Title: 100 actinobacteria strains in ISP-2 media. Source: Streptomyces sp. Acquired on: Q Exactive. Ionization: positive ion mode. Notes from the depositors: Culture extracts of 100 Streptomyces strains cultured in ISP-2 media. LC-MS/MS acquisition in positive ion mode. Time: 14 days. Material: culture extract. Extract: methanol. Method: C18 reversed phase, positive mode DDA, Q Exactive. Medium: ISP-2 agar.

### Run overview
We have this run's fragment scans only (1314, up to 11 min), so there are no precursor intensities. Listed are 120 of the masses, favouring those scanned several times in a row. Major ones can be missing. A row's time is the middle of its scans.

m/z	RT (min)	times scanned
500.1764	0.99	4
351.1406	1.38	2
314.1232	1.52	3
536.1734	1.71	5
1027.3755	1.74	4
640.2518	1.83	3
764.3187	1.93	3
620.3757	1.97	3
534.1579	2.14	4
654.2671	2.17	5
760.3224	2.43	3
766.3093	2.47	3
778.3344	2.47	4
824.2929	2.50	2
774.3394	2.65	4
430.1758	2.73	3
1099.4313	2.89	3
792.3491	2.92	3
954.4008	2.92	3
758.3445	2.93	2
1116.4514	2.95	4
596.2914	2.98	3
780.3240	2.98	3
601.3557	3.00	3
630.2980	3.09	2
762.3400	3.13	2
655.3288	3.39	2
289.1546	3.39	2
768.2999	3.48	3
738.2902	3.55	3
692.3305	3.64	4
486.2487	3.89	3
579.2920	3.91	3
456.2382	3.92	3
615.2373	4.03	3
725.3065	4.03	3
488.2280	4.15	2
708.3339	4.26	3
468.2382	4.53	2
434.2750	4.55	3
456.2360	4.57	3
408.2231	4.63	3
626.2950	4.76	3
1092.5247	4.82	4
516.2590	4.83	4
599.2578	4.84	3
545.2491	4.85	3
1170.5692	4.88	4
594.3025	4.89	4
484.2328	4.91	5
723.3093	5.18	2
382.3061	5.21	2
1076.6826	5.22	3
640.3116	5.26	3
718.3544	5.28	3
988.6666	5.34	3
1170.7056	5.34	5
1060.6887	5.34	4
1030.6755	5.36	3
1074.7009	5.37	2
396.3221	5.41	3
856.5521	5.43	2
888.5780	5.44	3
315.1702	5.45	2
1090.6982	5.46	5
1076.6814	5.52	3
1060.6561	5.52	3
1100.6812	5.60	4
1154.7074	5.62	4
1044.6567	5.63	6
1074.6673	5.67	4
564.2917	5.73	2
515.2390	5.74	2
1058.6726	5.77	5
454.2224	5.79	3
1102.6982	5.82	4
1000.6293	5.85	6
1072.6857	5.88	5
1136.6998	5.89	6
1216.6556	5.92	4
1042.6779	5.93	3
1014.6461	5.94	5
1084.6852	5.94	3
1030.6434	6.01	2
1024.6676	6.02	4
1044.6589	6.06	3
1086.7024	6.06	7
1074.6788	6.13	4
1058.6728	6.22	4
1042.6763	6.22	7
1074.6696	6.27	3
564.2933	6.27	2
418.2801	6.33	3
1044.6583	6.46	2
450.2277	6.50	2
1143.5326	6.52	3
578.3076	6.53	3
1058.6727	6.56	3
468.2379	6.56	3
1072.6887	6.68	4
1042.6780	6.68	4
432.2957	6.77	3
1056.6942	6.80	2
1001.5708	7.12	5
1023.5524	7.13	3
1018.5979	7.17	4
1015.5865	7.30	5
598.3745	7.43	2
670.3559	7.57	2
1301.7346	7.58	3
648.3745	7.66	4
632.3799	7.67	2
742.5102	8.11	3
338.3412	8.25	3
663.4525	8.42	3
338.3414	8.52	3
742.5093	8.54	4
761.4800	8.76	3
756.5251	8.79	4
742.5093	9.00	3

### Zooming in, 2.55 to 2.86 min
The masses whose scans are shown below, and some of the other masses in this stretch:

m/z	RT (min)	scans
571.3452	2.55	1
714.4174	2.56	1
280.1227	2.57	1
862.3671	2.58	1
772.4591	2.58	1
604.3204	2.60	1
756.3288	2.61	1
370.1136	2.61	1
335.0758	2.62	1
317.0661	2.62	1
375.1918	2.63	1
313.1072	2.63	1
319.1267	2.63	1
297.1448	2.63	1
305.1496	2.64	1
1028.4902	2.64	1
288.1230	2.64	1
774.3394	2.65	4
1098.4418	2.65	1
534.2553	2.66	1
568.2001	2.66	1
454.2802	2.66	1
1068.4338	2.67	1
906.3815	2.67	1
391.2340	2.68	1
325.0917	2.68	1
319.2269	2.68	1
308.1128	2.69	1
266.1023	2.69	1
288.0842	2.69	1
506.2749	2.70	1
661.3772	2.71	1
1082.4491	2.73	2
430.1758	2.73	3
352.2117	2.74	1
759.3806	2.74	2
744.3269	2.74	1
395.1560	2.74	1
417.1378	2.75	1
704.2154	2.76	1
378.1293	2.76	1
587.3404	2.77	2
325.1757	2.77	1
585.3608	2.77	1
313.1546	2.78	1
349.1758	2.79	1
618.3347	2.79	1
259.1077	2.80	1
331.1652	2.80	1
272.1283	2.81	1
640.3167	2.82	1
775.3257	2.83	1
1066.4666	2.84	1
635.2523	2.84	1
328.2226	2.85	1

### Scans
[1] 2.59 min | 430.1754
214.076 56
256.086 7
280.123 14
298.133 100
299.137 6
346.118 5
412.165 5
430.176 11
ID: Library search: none. No formula scored well. Neutral losses: C5H8O4 to 298.133.

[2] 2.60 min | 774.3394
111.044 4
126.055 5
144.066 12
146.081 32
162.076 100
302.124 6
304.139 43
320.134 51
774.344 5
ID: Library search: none. No formula scored well. Low-mass fragments fit 146.081 C6H12NO3+, 144.066 C6H10NO3+, 126.055 C6H8NO2+.

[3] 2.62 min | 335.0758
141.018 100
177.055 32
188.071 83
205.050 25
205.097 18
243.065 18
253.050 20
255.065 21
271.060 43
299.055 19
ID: Ion C16H15O8+, likely [M+H]+ of C16H14O8; structure open. Confidence 0.91.
Peaks: 299.055 C16H11O6+ (loss of 2 H2O); 271.060 C15H11O5+ (loss of CH2O2 + H2O); 255.065 C15H11O4+ (loss of CH4O4); 253.050 C15H9O4+; 243.065 C14H11O4+ (loss of C2H4O4); 205.050 C11H9O4+; 177.055 C10H9O3+; 141.018 C6H5O4+

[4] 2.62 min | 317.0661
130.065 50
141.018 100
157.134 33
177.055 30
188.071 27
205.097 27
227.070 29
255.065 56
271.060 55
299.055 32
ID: Appears at about the same time as scan 3, and together they fit one molecule, C16H14O8, as [M+H]+ there and [M+H-H2O]+ here. So this ion is probably C16H13O7+.
Peaks: 299.055 C16H11O6+ (loss of H2O); 271.060 C15H11O5+ (loss of CH2O2); 255.065 C15H11O4+ (loss of CH2O3); 227.070 C14H11O3+ (loss of C2H2O4); 177.055 C10H9O3+; 141.018 C6H5O4+

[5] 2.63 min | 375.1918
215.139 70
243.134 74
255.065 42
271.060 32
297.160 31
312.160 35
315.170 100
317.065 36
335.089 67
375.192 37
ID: Ion C20H27N2O5+, likely [M+H]+ of C20H26N2O5; structure open. Confidence 0.74.
Peaks: 375.192 C20H27N2O5+ precursor; 315.170 C18H23N2O3+ (loss of C2H4O2); 312.160 C19H22NO3+ (loss of CH5NO2); 297.160 C18H21N2O2+ (loss of C2H6O3); 243.134 C11H19N2O4+; 215.139 C10H19N2O3+

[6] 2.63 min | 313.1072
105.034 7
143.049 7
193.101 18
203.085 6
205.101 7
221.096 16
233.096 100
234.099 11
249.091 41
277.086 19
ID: Ion C18H17O5+, likely [M+H]+ of C18H16O5; structure open. Confidence 0.99.
Peaks: 277.086 C18H13O3+ (loss of 2 H2O); 249.091 C17H13O2+ (loss of CH2O2 + H2O); 233.096 C17H13O+ (loss of CH4O4); 221.096 C16H13O+ (loss of C2H4O4); 205.101 C16H13+; 203.085 C16H11+; 193.101 C15H13+; 143.049 C10H7O+; 105.034 C7H5O+

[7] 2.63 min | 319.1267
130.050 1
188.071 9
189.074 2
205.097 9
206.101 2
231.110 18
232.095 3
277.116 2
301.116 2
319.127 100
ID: Ion C14H20N2NaO5+, likely [M+Na]+ of C14H20N2O5; structure open. Confidence 0.85.
Peaks: 319.127 C14H20N2NaO5+ precursor; 301.116 C14H18N2NaO4+ (loss of H2O); 277.116 C12H18N2NaO4+ (loss of C2H2O); 232.095 C11H15NNaO3+ (loss of C3H5NO2); 231.110 C11H16N2NaO2+ (loss of C3H4O3); 205.097 C11H13N2O2+; 188.071 C11H10NO2+; 130.050 C5H8NO3+

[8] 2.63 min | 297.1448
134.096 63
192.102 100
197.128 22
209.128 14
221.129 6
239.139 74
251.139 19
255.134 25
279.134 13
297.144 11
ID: Appears at about the same time as scan 7, and the two masses fit one molecule, C14H20N2O5, as [M+Na]+ there and [M+H]+ here. The ion is then C14H21N2O5+.
Peaks: 297.144 C14H21N2O5+ precursor; 279.134 C14H19N2O4+ (loss of H2O); 255.134 C12H19N2O4+ (loss of C2H2O); 251.139 C13H19N2O3+ (loss of CH2O2); 239.139 C12H19N2O3+ (loss of C2H2O2); 221.129 C12H17N2O2+ (loss of C2H4O3); 209.128 C11H17N2O2+ (loss of C3H4O3); 197.128 C10H17N2O2+; 192.102 C11H14NO2+; 134.096 C9H12N+
Possible structures for C14H20N2O5 [M+H]+ (probability): CC(=O)NC(CCCCn1cccc1C(=O)CO)C(=O)O (in silico), p=11%; CC(=O)NC(CCCCn1c(C=O)ccc1CO)C(=O)O (in silico), p=3%; none of these, p=86%

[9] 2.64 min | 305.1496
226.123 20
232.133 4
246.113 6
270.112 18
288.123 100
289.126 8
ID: Ion C16H21N2O4+, likely [M+H]+ of C16H20N2O4; structure open. Confidence 0.96.
Peaks: 288.123 C16H18NO4+ (loss of NH3); 270.112 C16H16NO3+ (loss of H2O + NH3); 246.113 C14H16NO3+ (loss of C2H5NO); 232.133 C14H18NO2+ (loss of C2H3NO2); 226.123 C15H16NO+ (loss of CH5NO3)

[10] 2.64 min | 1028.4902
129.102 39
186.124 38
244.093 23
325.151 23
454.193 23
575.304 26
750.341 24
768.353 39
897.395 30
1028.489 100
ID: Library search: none. No formula scored well. Low-mass fragments fit 129.102 C6H13N2O+.

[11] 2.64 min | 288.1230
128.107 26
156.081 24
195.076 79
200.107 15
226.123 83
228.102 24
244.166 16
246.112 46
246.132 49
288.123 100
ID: Elutes with scan 9, and together they fit one molecule, C16H20N2O4, as [M+H]+ there and [M+H-NH3]+ here. The ion is then C16H18NO4+.
Peaks: 288.123 C16H18NO4+ precursor; 246.112 C14H16NO3+ (loss of C2H2O); 228.102 C14H14NO2+ (loss of C2H4O2); 226.123 C15H16NO+ (loss of CH2O3); 200.107 C13H14NO+ (loss of C3H4O3); 156.081 C11H10N+

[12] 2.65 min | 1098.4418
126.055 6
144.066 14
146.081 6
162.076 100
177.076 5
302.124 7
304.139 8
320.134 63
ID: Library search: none. No formula scored well. Low-mass fragments fit 146.081 C6H12NO3+, 144.066 C6H10NO3+, 126.055 C6H8NO2+.

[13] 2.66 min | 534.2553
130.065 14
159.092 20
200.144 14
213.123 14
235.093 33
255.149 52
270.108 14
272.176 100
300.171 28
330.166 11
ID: Ion C25H36N5O8+, likely [M+H]+ of C25H35N5O8; structure open. Confidence 0.99. Class: Polypeptides.
Peaks: 330.166 C14H24N3O6+; 300.171 C17H22N3O2+; 272.176 C16H22N3O+; 270.108 C11H16N3O5+; 255.149 C16H19N2O+; 235.093 C8H15N2O6+; 213.123 C10H17N2O3+; 200.144 C14H18N+; 159.092 C10H11N2+; 130.065 C9H8N+

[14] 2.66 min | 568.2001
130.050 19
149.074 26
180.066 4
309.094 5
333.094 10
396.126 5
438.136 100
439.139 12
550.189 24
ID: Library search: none. No formula scored well. Neutral losses: H2O to 550.189. Low-mass fragments fit 130.050 C5H8NO3+.

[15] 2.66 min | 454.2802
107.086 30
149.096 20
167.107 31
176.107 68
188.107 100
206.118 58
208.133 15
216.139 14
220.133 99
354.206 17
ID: Ion C24H40NO7+, likely [M+H]+ of C24H39NO7; structure open. Confidence 0.84.
Peaks: 354.206 C22H28NO3+; 220.133 C13H18NO2+; 216.139 C14H18NO+; 208.133 C12H18NO2+; 206.118 C12H16NO2+; 188.107 C12H14NO+; 176.107 C11H14NO+; 167.107 C10H15O2+; 149.096 C10H13O+; 107.086 C8H11+

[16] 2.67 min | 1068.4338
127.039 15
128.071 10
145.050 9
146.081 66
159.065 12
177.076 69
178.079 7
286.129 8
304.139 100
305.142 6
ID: Tentative composition C43H74NO29+. Confidence 0.51.
Peaks: 304.139 C13H22NO7+; 286.129 C13H20NO6+; 177.076 C7H13O5+; 159.065 C7H11O4+; 145.050 C6H9O4+; 127.039 C6H7O3+

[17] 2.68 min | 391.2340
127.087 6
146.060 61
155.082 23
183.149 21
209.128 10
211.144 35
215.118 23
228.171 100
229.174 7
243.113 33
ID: Ion C20H31N4O4+, likely [M+H]+ of C20H30N4O4; structure open. Confidence 0.98. Class: Carboxylic acids and derivatives.
Peaks: 243.113 C14H15N2O2+; 228.171 C11H22N3O2+; 215.118 C13H15N2O+; 211.144 C11H19N2O2+; 209.128 C11H17N2O2+; 183.149 C10H19N2O+; 155.082 C7H11N2O2+; 146.060 C9H8NO+; 127.087 C6H11N2O+

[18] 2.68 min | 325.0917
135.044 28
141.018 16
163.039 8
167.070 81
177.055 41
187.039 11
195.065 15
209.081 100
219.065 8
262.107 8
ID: Ion C15H17O8+, likely [M+H]+ of C15H16O8; structure open. Confidence 0.86.
Peaks: 219.065 C12H11O4+; 209.081 C11H13O4+; 195.065 C10H11O4+; 187.039 C11H7O3+; 177.055 C10H9O3+; 167.070 C9H11O3+; 163.039 C9H7O3+; 141.018 C6H5O4+; 135.044 C8H7O2+

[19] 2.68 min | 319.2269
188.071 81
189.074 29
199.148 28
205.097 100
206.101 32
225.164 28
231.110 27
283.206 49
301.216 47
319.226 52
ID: Ion formula C20H31O3+; adduct and structure open. Confidence 0.96.
Peaks: 319.226 C20H31O3+ precursor; 301.216 C20H29O2+ (loss of H2O); 283.206 C20H27O+ (loss of 2 H2O); 225.164 C17H21+; 199.148 C15H19+

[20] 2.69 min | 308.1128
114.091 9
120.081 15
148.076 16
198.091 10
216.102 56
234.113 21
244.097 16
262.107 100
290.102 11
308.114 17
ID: Ion C15H18NO6+, likely [M+H]+ of C15H17NO6; structure open. Confidence 0.92. Class: Carboxylic acids and derivatives.
Peaks: 308.114 C15H18NO6+ precursor; 290.102 C15H16NO5+ (loss of H2O); 262.107 C14H16NO4+ (loss of CH2O2); 244.097 C14H14NO3+ (loss of CH2O2 + H2O); 234.113 C13H16NO3+ (loss of C2H2O3); 216.102 C13H14NO2+ (loss of C2H4O4); 198.091 C13H12NO+; 148.076 C9H10NO+; 120.081 C8H10N+; 114.091 C6H12NO+

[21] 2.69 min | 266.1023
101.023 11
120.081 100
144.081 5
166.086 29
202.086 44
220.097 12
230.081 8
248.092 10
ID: [M+H]+ of C13H15NO5, probably N-succinyl-phenylalanine, O=C(O)CCC(=O)NC(Cc1ccccc1)C(=O)O. Confidence 0.74. Class: Carboxylic acids and derivatives.
Peaks: 248.092 C13H14NO4+ (loss of H2O); 230.081 C13H12NO3+ (loss of 2 H2O); 220.097 C12H14NO3+ (loss of CH2O2); 202.086 C12H12NO2+ (loss of CH2O2 + H2O); 166.086 C9H12NO2+; 144.081 C10H10N+; 120.081 C8H10N+ phenylalanine immonium; 101.023 C4H5O3+
Possible structures for C13H15NO5 [M+H]+ (probability): N-succinyl-phenylalanine, O=C(O)CCC(=O)NC(Cc1ccccc1)C(=O)O, p=74%; none of these, p=26%

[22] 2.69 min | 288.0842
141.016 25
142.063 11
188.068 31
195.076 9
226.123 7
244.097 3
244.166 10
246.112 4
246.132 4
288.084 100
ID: Elutes with scan 21, and the two masses fit one molecule, C13H15NO5, as [M+H]+ there and [M+Na]+ here. [M+Na]+ of C13H15NO5, probably N-succinyl-phenylalanine, O=C(O)CCC(=O)NC(Cc1ccccc1)C(=O)O. Confidence 0.71. Class: Carboxylic acids and derivatives.
Peaks: 288.084 C13H15NNaO5+ precursor; 188.068 C9H11NNaO2+; 142.063 C8H9NNa+; 141.016 C4H6NaO4+
Possible structures for C13H15NO5 [M+Na]+ (probability): N-succinyl-phenylalanine, O=C(O)CCC(=O)NC(Cc1ccccc1)C(=O)O, p=71%; none of these, p=29%

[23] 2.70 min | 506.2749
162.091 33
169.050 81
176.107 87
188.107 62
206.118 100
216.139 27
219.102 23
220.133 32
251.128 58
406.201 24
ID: Ion C27H40NO8+, likely [M+H]+ of C27H39NO8; structure open. Confidence 0.94.
Peaks: 406.201 C25H28NO4+; 251.128 C14H19O4+; 220.133 C13H18NO2+; 219.102 C13H15O3+; 216.139 C14H18NO+; 206.118 C12H16NO2+; 188.107 C12H14NO+; 176.107 C11H14NO+; 169.050 C8H9O4+; 162.091 C10H12NO+

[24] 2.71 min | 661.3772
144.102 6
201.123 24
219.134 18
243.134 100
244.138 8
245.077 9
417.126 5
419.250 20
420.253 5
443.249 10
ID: Ion C29H53N6O11+, likely [M+H]+ of C29H52N6O11; structure open. Confidence 0.93. Class: Fatty Acyls.
Peaks: 419.250 C18H35N4O7+; 417.126 C15H21N4O10+; 219.134 C9H19N2O4+; 201.123 C9H17N2O3+; 144.102 C7H14NO2+
Possible structures for C29H52N6O11 [M+H]+ (probability): N-Succinyldesferrioxamine B, CC(=O)N(O)CCCCCNC(=O)CCC(=O)N(O)CCCCCNC(=O)CCC(=O)N(O)CCCCCNC(=O)CCC(=O)O, p=52%; none of these, p=48%

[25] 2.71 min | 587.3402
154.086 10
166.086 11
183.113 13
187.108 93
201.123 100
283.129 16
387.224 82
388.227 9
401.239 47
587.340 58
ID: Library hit: desmethylenylnocardamine; C26H46N6O9; [M+H]+; O=C1CCC(=O)N(O)CCCCCNC(=O)CCC(=O)N(O)CCCCNC(=O)CCC(=O)N(O)CCCCCN1. Class: Phenylpropanoids and polyketides > Macrolactams.
Peaks: 587.340 C26H47N6O9+ precursor; 401.239 C18H33N4O6+; 387.224 C17H31N4O6+; 201.123 C9H17N2O3+; 187.108 C8H15N2O3+; 183.113 C9H15N2O2+; 166.086 C9H12NO2+; 154.086 C8H12NO2+

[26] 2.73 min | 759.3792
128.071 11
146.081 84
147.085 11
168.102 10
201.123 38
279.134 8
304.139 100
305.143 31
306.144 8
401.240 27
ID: Tentative composition C33H55N6O14+. This scan alone may not settle the call. Confidence 0.77.
Peaks: 201.123 C9H17N2O3+; 168.102 C9H14NO2+; 146.081 C6H12NO3+; 128.071 C6H10NO2+

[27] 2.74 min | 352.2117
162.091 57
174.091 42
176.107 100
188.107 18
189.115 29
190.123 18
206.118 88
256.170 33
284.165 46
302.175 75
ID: Ion C19H30NO5+, likely [M+H]+ of C19H29NO5; structure open. Confidence 0.91.
Peaks: 302.175 C18H24NO3+; 284.165 C18H22NO2+; 256.170 C17H22NO+; 206.118 C12H16NO2+; 190.123 C12H16NO+; 189.115 C12H15NO+•; 188.107 C12H14NO+; 176.107 C11H14NO+; 174.091 C11H12NO+; 162.091 C10H12NO+

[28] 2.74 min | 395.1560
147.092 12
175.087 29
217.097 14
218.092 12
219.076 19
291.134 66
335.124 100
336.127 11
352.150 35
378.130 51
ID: Ion formula C17H23N4O7+; adduct and structure open. Confidence 0.93.
Peaks: 378.130 C17H20N3O7+ (loss of NH3); 352.150 C16H22N3O6+ (loss of HNCO); 335.124 C16H19N2O6+ (loss of CH4N2O); 291.134 C15H19N2O4+; 219.076 C11H11N2O3+; 218.092 C11H12N3O2+; 217.097 C12H13N2O2+; 175.087 C10H11N2O+; 147.092 C9H11N2+

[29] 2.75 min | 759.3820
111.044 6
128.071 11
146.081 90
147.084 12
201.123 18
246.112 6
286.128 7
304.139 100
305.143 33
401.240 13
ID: Formula only (level 4): C35H58N4O12S, [M+H]+.
Peaks: 304.139 C13H22NO7+; 286.128 C13H20NO6+; 246.112 C14H16NO3+; 201.123 C9H17N2O3+; 146.081 C6H12NO3+; 128.071 C6H10NO2+; 111.044 C6H7O2+

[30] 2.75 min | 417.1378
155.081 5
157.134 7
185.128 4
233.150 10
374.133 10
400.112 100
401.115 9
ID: Ion C17H22N4NaO7+, likely [M+Na]+ of C17H22N4O7; structure open. This ion alone may not settle the call. Confidence 0.87.
Peaks: 400.112 C17H19N3NaO7+ (loss of NH3); 374.133 C16H21N3NaO6+ (loss of HNCO); 185.128 C9H17N2O2+; 157.134 C8H17N2O+; 155.081 C7H11N2O2+

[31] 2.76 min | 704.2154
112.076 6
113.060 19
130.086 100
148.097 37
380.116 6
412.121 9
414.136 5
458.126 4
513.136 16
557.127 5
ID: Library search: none. No formula scored well. Low-mass fragments fit 148.097 C6H14NO3+, 130.086 C6H12NO2+, 113.060 C6H9O2+, 112.076 C6H10NO+.

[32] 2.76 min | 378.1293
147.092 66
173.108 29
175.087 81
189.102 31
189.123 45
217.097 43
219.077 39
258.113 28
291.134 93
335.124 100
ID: Ion formula C17H20N3O7+; adduct and structure open. This ion alone may not settle the call. Confidence 0.91.
Peaks: 335.124 C16H19N2O6+ (loss of HNCO); 291.134 C15H19N2O4+ (loss of C2HNO3); 258.113 C15H16NO3+; 219.077 C11H11N2O3+; 217.097 C12H13N2O2+; 189.102 C11H13N2O+; 175.087 C10H11N2O+; 173.108 C11H13N2+; 147.092 C9H11N2+

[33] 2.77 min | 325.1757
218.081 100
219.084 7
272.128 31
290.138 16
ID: Ion C16H25N2O5+, likely [M+NH4]+ of C16H21NO5; structure open. Some main peaks are unassigned, so the spectrum may be mixed.

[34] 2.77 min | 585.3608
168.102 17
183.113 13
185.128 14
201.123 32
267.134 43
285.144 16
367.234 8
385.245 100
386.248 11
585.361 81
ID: C27H48N6O8, seen as [M+H]+. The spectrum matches dehydroxynocardamine, O=C1CCC(=O)NCCCCCN(O)C(=O)CCC(=O)NCCCCCN(O)C(=O)CCC(=O)NCCCCCN1 (MSI level 2). Class: Phenylpropanoids and polyketides / Macrolactams.
Peaks: 585.361 C27H49N6O8+ precursor; 385.245 C18H33N4O5+; 201.123 C9H17N2O3+; 185.128 C9H17N2O2+; 183.113 C9H15N2O2+; 168.102 C9H14NO2+

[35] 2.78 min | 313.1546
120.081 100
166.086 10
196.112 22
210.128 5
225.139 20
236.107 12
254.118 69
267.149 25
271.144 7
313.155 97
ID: Ion formula C18H21N2O3+; adduct and structure open. Confidence 1.00.
Peaks: 313.155 C18H21N2O3+ precursor; 271.144 C16H19N2O2+ (loss of C2H2O); 267.149 C17H19N2O+ (loss of CH2O2); 254.118 C16H16NO2+ (loss of C2H5NO); 236.107 C16H14NO+ (loss of C2H7NO2); 225.139 C15H17N2+ (loss of C3H4O3); 210.128 C15H16N+; 196.112 C14H14N+; 166.086 C9H12NO2+; 120.081 C8H10N+

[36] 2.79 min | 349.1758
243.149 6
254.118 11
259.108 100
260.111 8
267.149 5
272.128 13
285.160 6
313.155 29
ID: Ion C18H25N2O5+, likely [M+H]+ of C18H24N2O5; structure open. Confidence 0.99. Class: Carboxylic acids and derivatives.
Peaks: 313.155 C18H21N2O3+ (loss of 2 H2O); 285.160 C17H21N2O2+ (loss of CH2O2 + H2O); 272.128 C16H18NO3+ (loss of C2H7NO2); 267.149 C17H19N2O+; 259.108 C14H15N2O3+ (loss of C4H10O2); 254.118 C16H16NO2+; 243.149 C15H19N2O+

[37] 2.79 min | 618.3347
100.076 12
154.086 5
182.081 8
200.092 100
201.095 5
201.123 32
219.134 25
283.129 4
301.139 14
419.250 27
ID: Ion C27H48N5O11+, likely [M+H]+ of C27H47N5O11; structure open. Confidence 0.97. Class: Fatty Acyls.
Peaks: 419.250 C18H35N4O7+; 301.139 C13H21N2O6+; 283.129 C13H19N2O5+; 219.134 C9H19N2O4+; 201.123 C9H17N2O3+; 200.092 C9H14NO4+; 182.081 C9H12NO3+; 154.086 C8H12NO2+; 100.076 C5H10NO+

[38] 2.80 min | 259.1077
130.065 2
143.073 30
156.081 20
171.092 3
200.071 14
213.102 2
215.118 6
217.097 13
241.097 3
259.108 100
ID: Ion formula C14H15N2O3+; adduct and structure open. Confidence 1.00. Class: Carboxylic acids and derivatives.
Peaks: 259.108 C14H15N2O3+ precursor; 241.097 C14H13N2O2+ (loss of H2O); 217.097 C12H13N2O2+ (loss of C2H2O); 215.118 C13H15N2O+ (loss of CO2); 213.102 C13H13N2O+ (loss of CH2O2); 200.071 C12H10NO2+ (loss of C2H5NO); 171.092 C11H11N2+ (loss of C3H4O3); 156.081 C11H10N+; 143.073 C10H9N+•; 130.065 C9H8N+

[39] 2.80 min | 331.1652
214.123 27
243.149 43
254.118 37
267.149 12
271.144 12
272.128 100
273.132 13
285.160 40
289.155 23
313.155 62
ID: Comes out with scan 36, and together they fit one molecule, C18H24N2O5, as [M+H]+ there and [M+H-H2O]+ here. So this ion is probably C18H23N2O4+.
Peaks: 313.155 C18H21N2O3+ (loss of H2O); 289.155 C16H21N2O3+ (loss of C2H2O); 285.160 C17H21N2O2+ (loss of CH2O2); 272.128 C16H18NO3+ (loss of C2H5NO); 271.144 C16H19N2O2+ (loss of C2H4O2); 267.149 C17H19N2O+ (loss of CH2O2 + H2O); 254.118 C16H16NO2+ (loss of C2H7NO2); 243.149 C15H19N2O+ (loss of C3H4O3); 214.123 C14H16NO+

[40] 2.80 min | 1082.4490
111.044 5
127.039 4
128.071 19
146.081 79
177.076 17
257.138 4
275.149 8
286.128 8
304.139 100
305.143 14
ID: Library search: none. No formula scored well. Low-mass fragments fit 146.081 C6H12NO3+, 128.071 C6H10NO2+, 111.044 C6H7O2+.

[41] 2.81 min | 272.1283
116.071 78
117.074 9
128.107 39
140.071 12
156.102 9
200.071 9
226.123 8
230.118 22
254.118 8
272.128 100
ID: Tentative composition C16H18NO3+. Confidence 0.89.
Peaks: 272.128 C16H18NO3+ precursor; 254.118 C16H16NO2+ (loss of H2O); 230.118 C14H16NO2+ (loss of C2H2O); 226.123 C15H16NO+ (loss of CH2O2); 200.071 C12H10NO2+ (loss of C4H8O); 156.102 C8H14NO2+; 140.071 C7H10NO2+; 116.071 C5H10NO2+

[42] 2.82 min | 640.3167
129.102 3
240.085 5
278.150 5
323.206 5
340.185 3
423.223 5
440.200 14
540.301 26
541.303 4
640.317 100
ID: Appears at about the same time as scan 37, and together they fit one molecule, C27H47N5O11, as [M+H]+ there and [M+Na]+ here. That would make the ion C27H47N5NaO11+.
Peaks: 640.317 C27H47N5NaO11+ precursor; 278.150 C14H20N3O3+; 129.102 C6H13N2O+

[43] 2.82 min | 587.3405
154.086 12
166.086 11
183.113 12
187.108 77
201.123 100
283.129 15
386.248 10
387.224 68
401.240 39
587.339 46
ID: [M+H]+ of desmethylenylnocardamine (C26H46N6O9); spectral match. C1CCCNC(=O)CCC(=O)N(O)CCCCCNC(=O)CCC(=O)N(O)CCCCCNC(=O)CCC(=O)N1O. Belongs to Phenylpropanoids and polyketides / Macrolactams.
Peaks: 587.339 C26H47N6O9+ precursor; 401.240 C18H33N4O6+; 387.224 C17H31N4O6+; 283.129 C13H19N2O5+; 201.123 C9H17N2O3+; 187.108 C8H15N2O3+; 183.113 C9H15N2O2+; 166.086 C9H12NO2+; 154.086 C8H12NO2+

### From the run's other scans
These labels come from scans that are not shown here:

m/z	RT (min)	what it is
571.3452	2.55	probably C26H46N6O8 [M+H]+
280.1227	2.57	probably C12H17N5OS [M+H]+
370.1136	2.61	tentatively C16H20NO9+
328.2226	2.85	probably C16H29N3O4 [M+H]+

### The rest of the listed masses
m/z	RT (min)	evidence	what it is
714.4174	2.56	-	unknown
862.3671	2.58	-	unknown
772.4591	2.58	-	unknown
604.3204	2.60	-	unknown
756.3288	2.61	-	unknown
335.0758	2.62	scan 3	probably C16H14O8 [M+H]+
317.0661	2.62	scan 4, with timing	probably [M+H-H2O]+ of the molecule that gives 335.0758 (C16H14O8)
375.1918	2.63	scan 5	probably C20H26N2O5 [M+H]+
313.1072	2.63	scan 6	probably C18H16O5 [M+H]+
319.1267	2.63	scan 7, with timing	probably [M+Na]+ of the molecule that gives 297.1448 (C14H20N2O5)
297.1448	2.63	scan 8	probably C14H20N2O5 [M+H]+
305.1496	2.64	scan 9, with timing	probably [M+NH4]+ of the molecule that gives 288.1230 (C16H17NO4)
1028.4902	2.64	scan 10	unknown
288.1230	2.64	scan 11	probably C16H17NO4 [M+H]+
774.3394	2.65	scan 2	unknown
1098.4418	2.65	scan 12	unknown
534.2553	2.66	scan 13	probably C25H35N5O8 [M+H]+
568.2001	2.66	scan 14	unknown
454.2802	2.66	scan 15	probably C24H39NO7 [M+H]+
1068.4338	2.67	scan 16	tentatively C43H74NO29+
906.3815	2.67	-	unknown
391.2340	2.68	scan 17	probably C20H30N4O4 [M+H]+
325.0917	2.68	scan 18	probably C15H16O8 [M+H]+
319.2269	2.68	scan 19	C20H31O3+
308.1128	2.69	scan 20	probably C15H17NO6 [M+H]+
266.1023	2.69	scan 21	likely N-succinyl-phenylalanine, C13H15NO5 [M+H]+
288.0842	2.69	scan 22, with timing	probably [M+Na]+ of the molecule that gives 266.1023 (likely N-succinyl-phenylalanine)
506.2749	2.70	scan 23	probably C27H39NO8 [M+H]+
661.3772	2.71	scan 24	probably C29H52N6O11 [M+H]+
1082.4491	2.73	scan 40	unknown
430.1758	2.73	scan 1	unknown
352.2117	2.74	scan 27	probably C19H29NO5 [M+H]+
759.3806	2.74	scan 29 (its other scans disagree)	probably C35H58N4O12S [M+H]+
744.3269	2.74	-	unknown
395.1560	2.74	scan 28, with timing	probably [M+H]+ of the molecule that gives 417.1378 (C17H22N4O7)
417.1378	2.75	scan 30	probably C17H22N4O7 [M+Na]+
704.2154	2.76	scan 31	unknown
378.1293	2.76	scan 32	probably C17H20N3O7+
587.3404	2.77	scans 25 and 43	putatively desmethylenylnocardamine, C26H46N6O9 [M+H]+
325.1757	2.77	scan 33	probably C16H21NO5 [M+NH4]+ (the spectrum may be mixed)
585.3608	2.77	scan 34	putatively dehydroxynocardamine, C27H48N6O8 [M+H]+
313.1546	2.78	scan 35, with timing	probably [M+H-2H2O]+ of the molecule that gives 349.1758 (C18H24N2O5)
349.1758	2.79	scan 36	probably C18H24N2O5 [M+H]+
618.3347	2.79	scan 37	probably C27H47N5O11 [M+H]+
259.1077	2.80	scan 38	C14H15N2O3+
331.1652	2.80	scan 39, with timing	probably [M+H-H2O]+ of the molecule that gives 349.1758 (C18H24N2O5)
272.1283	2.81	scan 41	tentatively C16H18NO3+
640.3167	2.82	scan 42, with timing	probably [M+Na]+ of the molecule that gives 618.3347 (C27H47N5O11)
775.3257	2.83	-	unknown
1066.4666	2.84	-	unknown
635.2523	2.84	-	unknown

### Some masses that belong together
- At 2.62 min, 2 masses probably come from one molecule, C16H14O8: 335.0758 [M+H]+ and 317.0661 [M+H-H2O]+.
- At 2.63 min, 2 masses probably come from one molecule, C14H20N2O5: 297.1448 [M+H]+ and 319.1267 [M+Na]+.
- At 2.64 min, 2 masses probably come from one molecule, C16H17NO4: 288.1230 [M+H]+ and 305.1496 [M+NH4]+.
- At 2.69 min, 2 masses probably come from one molecule, likely N-succinyl-phenylalanine (C13H15NO5): 266.1023 [M+H]+ and 288.0842 [M+Na]+.
- At 2.75 min, 2 masses probably come from one molecule, C17H22N4O7: 417.1378 [M+Na]+ and 395.1560 [M+H]+.
- At 2.79 min, 3 masses probably come from one molecule, C18H24N2O5: 349.1758 [M+H]+, 331.1652 [M+H-H2O]+ and 313.1546 [M+H-2H2O]+.
- At 2.79 min, 2 masses probably come from one molecule, C27H47N5O11: 618.3347 [M+H]+ and 640.3167 [M+Na]+.